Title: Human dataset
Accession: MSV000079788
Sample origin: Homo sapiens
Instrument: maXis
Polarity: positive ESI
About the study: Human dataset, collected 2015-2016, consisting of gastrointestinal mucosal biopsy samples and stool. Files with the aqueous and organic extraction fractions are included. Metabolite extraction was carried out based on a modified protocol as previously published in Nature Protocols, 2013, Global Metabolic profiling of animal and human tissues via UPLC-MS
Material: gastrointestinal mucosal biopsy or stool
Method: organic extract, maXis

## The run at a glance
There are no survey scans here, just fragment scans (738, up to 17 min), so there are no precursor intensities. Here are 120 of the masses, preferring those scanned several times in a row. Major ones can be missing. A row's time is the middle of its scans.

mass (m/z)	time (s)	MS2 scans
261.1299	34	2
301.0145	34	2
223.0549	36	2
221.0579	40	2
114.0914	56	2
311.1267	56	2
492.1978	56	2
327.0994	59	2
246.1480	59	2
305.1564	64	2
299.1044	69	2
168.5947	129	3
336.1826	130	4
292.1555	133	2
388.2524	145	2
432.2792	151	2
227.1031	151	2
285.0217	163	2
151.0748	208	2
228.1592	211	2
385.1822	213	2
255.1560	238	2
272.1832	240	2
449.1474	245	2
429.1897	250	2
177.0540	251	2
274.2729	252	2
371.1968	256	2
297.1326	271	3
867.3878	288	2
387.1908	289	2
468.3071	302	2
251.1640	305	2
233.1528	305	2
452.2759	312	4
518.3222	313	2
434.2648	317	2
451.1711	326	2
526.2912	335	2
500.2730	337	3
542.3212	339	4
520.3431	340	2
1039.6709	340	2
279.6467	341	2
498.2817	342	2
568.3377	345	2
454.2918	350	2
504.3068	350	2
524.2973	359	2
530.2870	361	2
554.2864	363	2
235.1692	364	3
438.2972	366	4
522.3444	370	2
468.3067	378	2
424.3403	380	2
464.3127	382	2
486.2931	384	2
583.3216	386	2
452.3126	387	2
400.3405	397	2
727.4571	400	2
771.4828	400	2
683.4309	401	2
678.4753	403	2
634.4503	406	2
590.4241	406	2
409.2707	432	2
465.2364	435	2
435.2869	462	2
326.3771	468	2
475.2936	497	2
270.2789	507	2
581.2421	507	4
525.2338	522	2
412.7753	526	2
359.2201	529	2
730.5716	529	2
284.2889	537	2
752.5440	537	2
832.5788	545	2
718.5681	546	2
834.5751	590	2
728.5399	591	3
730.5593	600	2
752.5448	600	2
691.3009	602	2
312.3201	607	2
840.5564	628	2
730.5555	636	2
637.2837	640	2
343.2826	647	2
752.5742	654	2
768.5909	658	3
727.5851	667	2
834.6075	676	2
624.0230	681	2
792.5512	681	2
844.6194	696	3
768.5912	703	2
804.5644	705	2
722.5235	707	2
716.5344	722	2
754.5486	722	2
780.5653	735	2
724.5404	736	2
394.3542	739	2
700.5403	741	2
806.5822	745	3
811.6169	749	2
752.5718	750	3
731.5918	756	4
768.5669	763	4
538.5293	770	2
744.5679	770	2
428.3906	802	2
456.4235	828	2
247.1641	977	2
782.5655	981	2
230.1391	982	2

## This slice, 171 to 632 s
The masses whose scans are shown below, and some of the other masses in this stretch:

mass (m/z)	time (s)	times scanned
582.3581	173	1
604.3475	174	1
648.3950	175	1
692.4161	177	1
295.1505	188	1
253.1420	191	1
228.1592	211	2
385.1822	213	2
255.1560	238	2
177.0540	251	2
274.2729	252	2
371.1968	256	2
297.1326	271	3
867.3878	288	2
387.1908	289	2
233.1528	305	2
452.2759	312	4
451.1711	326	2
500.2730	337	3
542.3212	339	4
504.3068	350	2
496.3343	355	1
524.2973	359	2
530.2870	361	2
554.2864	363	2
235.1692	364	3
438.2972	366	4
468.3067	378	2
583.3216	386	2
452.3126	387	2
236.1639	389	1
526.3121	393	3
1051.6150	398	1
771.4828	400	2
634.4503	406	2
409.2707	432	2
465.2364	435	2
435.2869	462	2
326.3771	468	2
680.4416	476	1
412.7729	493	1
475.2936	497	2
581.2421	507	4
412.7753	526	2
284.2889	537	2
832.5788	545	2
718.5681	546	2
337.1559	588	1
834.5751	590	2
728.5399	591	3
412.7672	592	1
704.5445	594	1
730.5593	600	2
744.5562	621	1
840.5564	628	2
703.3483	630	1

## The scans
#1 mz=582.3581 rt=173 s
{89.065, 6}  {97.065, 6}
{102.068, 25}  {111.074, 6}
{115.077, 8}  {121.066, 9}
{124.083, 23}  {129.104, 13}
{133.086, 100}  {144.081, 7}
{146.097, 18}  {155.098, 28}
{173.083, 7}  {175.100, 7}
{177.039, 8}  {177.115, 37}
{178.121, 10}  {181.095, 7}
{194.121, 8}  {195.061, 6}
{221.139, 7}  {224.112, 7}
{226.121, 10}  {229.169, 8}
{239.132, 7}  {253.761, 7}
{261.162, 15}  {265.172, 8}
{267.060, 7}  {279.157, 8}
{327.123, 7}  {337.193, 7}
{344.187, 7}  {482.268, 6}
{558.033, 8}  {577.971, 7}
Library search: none. No confident formula. Small ions: 146.097 C10H12N+, 144.081 C10H10N+, 97.065 C6H9O+.

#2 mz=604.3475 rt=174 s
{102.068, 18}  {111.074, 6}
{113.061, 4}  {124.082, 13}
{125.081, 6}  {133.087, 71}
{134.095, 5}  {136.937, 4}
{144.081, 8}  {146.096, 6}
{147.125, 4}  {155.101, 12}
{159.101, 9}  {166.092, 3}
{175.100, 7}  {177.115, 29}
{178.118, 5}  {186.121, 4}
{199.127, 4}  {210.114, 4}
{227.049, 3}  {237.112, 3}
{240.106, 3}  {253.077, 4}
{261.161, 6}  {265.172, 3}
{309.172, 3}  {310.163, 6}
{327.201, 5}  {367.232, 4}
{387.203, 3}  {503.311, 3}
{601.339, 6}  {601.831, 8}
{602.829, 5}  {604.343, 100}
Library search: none. No confident formula. Small ions: 146.096 C10H12N+, 144.081 C10H10N+.

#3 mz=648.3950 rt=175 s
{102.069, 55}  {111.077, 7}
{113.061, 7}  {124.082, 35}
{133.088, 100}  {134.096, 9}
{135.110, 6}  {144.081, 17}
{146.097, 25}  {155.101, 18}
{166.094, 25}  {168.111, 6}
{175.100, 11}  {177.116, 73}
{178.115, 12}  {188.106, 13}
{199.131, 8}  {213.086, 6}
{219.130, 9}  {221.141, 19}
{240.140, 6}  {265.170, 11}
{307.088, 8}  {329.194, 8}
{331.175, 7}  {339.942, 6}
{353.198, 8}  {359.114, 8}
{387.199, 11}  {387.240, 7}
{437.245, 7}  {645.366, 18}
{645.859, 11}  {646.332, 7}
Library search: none. No confident formula. Small ions: 146.097 C10H12N+, 144.081 C10H10N+.

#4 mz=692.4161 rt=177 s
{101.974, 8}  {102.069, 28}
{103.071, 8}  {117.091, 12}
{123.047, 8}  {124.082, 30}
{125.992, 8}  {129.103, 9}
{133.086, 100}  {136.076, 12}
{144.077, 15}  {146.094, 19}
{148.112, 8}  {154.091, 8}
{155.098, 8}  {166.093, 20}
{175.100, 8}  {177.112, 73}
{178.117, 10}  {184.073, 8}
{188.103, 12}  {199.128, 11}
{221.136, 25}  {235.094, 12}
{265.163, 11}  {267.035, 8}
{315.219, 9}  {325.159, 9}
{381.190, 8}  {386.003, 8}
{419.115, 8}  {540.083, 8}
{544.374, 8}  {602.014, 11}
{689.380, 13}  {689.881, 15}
Ion formula probably C42H54N5O4+. A better scan would help confirm this.
Fragment ions:
  544.374 C36H50NO3+
  381.190 C21H25N4O3+
  325.159 C24H21O+
  315.219 C18H27N4O+
  265.163 C13H21N4O2+
  235.094 C13H15O4+
  148.112 C10H14N+
  144.077 C5H10N3O2+
  136.076 C8H10NO+
  129.103 C6H13N2O+
  125.992 C3N3O3+
  117.091 C6H13O2+

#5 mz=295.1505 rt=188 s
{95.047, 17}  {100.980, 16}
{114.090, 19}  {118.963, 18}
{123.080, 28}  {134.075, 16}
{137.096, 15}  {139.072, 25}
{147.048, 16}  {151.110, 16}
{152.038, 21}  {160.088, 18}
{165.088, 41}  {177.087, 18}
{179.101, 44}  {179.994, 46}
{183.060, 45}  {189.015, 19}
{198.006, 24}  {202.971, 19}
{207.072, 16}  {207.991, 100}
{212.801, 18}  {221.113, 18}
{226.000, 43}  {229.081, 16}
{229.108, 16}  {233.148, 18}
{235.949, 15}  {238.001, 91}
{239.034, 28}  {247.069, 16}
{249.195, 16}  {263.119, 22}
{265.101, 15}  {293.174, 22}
Ion formula probably C16H23O5+. A better scan would help confirm this. Some main peaks are unassigned, so the spectrum may be mixed.

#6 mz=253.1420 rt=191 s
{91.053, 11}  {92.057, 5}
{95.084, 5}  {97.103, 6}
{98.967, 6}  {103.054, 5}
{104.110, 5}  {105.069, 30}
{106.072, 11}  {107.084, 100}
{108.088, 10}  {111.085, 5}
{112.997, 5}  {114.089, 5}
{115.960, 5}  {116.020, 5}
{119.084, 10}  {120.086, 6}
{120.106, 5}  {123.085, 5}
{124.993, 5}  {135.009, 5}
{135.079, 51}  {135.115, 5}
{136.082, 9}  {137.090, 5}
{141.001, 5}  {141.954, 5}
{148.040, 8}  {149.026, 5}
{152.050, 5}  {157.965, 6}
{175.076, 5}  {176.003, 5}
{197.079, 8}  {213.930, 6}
Ion formula probably C14H21O4+.
Fragment ions:
  197.079 C10H13O4+ (C4H8 lost)
  175.076 C11H11O2+
  135.115 C10H15+
  135.079 C9H11O+
  119.084 C9H11+
  107.084 C8H11+
  105.069 C8H9+
  103.054 C8H7+
  95.084 C7H11+
  91.053 C7H7+

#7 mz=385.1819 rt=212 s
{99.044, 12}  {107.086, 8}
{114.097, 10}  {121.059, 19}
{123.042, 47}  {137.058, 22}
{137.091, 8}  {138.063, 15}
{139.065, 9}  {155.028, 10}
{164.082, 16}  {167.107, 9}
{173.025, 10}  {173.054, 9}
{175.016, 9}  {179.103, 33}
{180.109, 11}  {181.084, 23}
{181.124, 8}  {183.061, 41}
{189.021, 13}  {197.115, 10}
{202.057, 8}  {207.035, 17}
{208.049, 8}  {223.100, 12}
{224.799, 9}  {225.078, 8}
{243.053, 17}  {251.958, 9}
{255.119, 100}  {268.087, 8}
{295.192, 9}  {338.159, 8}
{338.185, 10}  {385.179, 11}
Ion formula probably C19H29O8+. Some main peaks are unassigned, so the spectrum may be mixed.

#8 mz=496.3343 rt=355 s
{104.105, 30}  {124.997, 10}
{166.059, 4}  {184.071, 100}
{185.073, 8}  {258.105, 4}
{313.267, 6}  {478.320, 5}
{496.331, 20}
Ion formula C24H51NO7P+; adduct and structure open. A better scan would help confirm this.

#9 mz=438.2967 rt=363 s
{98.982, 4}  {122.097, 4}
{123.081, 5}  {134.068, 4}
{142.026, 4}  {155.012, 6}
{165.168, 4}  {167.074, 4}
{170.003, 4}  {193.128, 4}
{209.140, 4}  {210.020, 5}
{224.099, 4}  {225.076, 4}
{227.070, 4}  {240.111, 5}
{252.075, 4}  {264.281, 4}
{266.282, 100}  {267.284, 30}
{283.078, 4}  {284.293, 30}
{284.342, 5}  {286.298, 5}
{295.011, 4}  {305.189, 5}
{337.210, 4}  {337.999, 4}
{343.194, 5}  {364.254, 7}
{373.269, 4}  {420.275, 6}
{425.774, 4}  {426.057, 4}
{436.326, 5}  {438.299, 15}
Likely the lipid LPE O-16:1 (C21H44NO6P, [M+H]+).
Fragment ions:
  438.299 C21H45NO6P+ precursor
  284.293 C18H38NO+
  266.282 C18H36N+
  123.081 C8H11O+
  122.097 C8H12N+

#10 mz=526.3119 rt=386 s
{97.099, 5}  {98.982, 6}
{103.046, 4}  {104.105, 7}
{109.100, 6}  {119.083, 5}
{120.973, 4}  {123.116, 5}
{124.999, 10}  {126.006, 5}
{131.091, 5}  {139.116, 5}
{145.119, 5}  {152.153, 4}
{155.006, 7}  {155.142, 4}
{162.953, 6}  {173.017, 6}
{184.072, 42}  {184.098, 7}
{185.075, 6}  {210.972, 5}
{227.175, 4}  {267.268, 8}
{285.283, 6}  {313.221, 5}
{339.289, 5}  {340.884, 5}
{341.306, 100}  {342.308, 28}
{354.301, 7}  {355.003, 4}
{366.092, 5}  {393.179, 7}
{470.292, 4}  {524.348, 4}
Likely the lipid LPS 18:0 (C24H48NO9P, [M+H]+).
Fragment ions:
  354.301 C21H40NO3+
  341.306 C21H41O3+
  339.289 C21H39O3+
  267.268 C18H35O+
  184.098 C9H14NO3+
  155.142 C10H19O+
  124.999 C2H6O4P+
  123.116 C9H15+
  109.100 C8H13+

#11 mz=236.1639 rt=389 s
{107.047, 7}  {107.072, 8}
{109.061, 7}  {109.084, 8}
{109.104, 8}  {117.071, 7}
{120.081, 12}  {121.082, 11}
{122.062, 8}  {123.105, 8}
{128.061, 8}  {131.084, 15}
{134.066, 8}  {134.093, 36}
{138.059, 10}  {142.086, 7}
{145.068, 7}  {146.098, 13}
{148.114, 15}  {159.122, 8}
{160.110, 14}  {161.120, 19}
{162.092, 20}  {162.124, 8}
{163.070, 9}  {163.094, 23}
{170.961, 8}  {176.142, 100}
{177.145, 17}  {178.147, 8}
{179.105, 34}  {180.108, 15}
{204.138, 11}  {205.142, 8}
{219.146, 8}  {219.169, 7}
Ion C14H22NO2+, likely [M+H]+ of C14H21NO2; structure open.
Fragment ions:
  204.138 C13H18NO+ (CH4O lost)
  179.105 C11H15O2+ (C3H7N lost)
  176.142 C12H18N+ (C2H4O2 lost)
  160.110 C11H14N+ (C3H8O2 lost)
  142.086 C7H12NO2+ (C7H10 lost)
  131.084 C10H11+
  120.081 C8H10N+

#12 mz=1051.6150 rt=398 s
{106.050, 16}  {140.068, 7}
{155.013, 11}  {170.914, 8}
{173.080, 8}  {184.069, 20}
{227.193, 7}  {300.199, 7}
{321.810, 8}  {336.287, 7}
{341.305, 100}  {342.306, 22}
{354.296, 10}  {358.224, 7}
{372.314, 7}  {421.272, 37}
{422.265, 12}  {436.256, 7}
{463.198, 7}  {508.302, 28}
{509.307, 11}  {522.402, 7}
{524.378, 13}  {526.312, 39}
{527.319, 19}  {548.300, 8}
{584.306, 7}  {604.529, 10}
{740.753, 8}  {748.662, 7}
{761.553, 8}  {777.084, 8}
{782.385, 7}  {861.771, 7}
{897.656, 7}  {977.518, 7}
This mass peaks at the same time as that of scan 10, and together they fit one molecule, C24H48NO9P, as [M+H]+ there and [2M+H]+ here. So this ion is probably C48H97N2O18P2+.
Fragment ions:
  354.296 C21H40NO3+
  336.287 C21H38NO2+
  173.080 C8H13O4+
  106.050 C3H8NO3+

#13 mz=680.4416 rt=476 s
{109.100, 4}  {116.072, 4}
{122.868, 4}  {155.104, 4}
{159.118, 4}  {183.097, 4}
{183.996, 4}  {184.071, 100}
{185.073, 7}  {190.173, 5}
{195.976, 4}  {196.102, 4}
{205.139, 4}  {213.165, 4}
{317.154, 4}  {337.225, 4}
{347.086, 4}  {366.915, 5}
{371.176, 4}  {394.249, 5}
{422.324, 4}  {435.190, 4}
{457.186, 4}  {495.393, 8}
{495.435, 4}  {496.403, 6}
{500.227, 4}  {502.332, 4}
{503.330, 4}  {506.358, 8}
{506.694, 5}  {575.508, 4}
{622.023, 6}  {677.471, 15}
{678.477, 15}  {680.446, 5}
Ion formula probably C34H67NO10P+. A better scan would help confirm this.

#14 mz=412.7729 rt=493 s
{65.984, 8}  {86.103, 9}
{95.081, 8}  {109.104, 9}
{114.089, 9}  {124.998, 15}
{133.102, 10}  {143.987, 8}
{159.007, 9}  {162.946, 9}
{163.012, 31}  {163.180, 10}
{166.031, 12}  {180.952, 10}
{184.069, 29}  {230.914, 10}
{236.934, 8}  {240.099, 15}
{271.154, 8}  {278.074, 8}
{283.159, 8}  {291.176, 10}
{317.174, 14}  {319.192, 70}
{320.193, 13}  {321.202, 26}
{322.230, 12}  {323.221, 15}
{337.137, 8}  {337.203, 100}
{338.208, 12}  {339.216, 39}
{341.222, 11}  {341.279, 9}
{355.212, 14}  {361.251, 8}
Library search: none. No confident formula. Small ions: 133.102 C10H13+.

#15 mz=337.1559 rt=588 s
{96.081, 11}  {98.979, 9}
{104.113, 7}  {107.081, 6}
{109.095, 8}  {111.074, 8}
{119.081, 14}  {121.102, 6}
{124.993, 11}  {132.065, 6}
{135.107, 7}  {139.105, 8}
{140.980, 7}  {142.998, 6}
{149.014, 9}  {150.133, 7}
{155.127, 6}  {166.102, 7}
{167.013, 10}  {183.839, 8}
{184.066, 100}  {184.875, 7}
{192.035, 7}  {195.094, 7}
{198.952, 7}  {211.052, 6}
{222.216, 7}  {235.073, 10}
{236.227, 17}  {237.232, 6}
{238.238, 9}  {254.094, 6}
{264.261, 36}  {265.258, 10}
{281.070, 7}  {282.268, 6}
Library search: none. No confident formula. Small ions: 132.065 C5H10NO3+, 96.081 C6H10N+.

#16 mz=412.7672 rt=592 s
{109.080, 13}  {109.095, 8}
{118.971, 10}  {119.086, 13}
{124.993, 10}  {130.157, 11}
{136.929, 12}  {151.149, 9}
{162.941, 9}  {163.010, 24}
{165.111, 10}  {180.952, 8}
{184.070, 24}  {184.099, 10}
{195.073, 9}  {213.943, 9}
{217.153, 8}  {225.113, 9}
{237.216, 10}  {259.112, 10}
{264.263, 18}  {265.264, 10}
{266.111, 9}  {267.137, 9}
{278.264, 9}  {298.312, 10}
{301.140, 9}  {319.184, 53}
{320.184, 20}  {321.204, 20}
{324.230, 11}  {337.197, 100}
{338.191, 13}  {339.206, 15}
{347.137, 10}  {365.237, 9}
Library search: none. No confident formula. Small ions: 151.149 C11H19+, 119.086 C9H11+.

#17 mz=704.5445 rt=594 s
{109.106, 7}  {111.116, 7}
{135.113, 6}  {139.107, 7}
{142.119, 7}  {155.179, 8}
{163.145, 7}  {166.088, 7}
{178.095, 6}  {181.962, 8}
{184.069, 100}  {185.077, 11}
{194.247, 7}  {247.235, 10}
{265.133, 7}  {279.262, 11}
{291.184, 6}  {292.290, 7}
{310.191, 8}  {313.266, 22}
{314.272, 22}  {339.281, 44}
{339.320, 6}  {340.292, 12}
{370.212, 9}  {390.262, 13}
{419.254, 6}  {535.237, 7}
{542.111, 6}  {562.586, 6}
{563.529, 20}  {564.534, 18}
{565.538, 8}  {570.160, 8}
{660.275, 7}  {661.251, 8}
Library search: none. No confident formula. Losses from the precursor: C2H8NO4P to 563.529. Small ions: 155.179 C11H23+, 111.116 C8H15+.

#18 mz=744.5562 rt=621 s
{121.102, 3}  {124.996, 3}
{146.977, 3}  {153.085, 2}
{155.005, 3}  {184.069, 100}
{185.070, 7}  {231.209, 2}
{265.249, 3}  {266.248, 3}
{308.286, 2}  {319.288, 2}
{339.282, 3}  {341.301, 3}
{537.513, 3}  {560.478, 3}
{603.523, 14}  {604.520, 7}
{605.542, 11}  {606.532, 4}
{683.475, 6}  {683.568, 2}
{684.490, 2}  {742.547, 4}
Ion formula C41H79NO8P+; adduct and structure open.

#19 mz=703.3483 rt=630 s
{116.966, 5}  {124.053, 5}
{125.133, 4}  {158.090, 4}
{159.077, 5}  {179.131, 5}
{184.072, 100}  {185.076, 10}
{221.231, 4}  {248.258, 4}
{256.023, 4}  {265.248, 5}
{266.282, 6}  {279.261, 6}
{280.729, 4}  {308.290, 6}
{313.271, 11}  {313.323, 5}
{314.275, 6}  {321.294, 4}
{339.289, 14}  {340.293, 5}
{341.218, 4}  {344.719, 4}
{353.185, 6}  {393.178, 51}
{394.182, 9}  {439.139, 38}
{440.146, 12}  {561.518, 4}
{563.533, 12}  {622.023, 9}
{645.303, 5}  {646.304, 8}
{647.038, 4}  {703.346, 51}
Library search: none. Formula candidates: C40H46F3N4O4+ 0.53. If right, neutral C40H45F3N4O4, [M+H]+. Assuming C40H46F3N4O4+: peaks explained: 645.303 C37H40F3N4O3+, 279.261 C15H33F2N2+, 266.282 C18H36N+, 256.023 C11H5F3NO3+, 159.077 C6H11N2O3+, 125.133 C9H17+.

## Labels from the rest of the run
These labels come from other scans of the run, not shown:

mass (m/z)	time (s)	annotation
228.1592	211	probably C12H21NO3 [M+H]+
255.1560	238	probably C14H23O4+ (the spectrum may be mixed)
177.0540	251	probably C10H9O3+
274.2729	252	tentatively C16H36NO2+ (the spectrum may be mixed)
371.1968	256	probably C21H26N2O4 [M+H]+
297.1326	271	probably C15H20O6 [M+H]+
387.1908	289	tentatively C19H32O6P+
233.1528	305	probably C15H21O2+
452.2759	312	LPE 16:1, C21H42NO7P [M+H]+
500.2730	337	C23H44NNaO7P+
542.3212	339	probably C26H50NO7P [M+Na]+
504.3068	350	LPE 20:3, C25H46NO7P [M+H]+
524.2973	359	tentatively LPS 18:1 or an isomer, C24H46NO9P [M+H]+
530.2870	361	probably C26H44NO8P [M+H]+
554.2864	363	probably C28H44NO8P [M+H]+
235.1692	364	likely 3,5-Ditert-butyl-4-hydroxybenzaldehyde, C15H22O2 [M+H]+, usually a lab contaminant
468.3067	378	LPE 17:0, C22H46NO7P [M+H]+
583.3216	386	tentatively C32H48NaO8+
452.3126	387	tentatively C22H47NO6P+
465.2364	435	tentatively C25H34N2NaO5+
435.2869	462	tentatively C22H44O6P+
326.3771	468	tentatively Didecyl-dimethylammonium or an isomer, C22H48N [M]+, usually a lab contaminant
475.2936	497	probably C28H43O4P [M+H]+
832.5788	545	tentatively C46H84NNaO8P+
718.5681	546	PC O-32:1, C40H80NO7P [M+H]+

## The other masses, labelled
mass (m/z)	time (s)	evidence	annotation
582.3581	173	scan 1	unassigned
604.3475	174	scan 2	unassigned
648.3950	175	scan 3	unassigned
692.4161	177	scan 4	tentatively C42H54N5O4+
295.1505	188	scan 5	tentatively C16H23O5+ (the spectrum may be mixed)
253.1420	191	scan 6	tentatively C14H21O4+
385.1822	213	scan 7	tentatively C19H29O8+ (the spectrum may be mixed)
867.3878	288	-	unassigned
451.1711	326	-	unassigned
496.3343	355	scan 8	probably C24H51NO7P+
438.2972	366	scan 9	likely LPE O-16:1, C21H44NO6P [M+H]+
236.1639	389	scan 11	probably C14H21NO2 [M+H]+
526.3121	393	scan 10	likely LPS 18:0, C24H48NO9P [M+H]+
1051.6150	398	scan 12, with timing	probably [2M+H]+ of the molecule that gives 526.3121 (likely LPS 18:0)
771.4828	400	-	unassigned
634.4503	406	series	probably an ethoxylated polymer, in a series 44.026 Da apart in neutral mass
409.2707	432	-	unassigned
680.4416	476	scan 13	tentatively C34H67NO10P+
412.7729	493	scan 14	unassigned
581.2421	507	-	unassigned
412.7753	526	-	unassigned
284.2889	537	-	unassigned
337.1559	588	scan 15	unassigned
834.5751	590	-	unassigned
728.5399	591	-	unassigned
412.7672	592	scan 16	unassigned
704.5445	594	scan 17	unassigned
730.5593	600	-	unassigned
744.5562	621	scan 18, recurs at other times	probably C41H79NO8P+ (perhaps background, or a peak's tail)
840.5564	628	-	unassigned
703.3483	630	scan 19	unassigned

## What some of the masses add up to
- At 393 s, 2 masses probably come from one molecule, likely LPS 18:0 (C24H48NO9P): 526.3121 [M+H]+ and 1051.6150 [2M+H]+.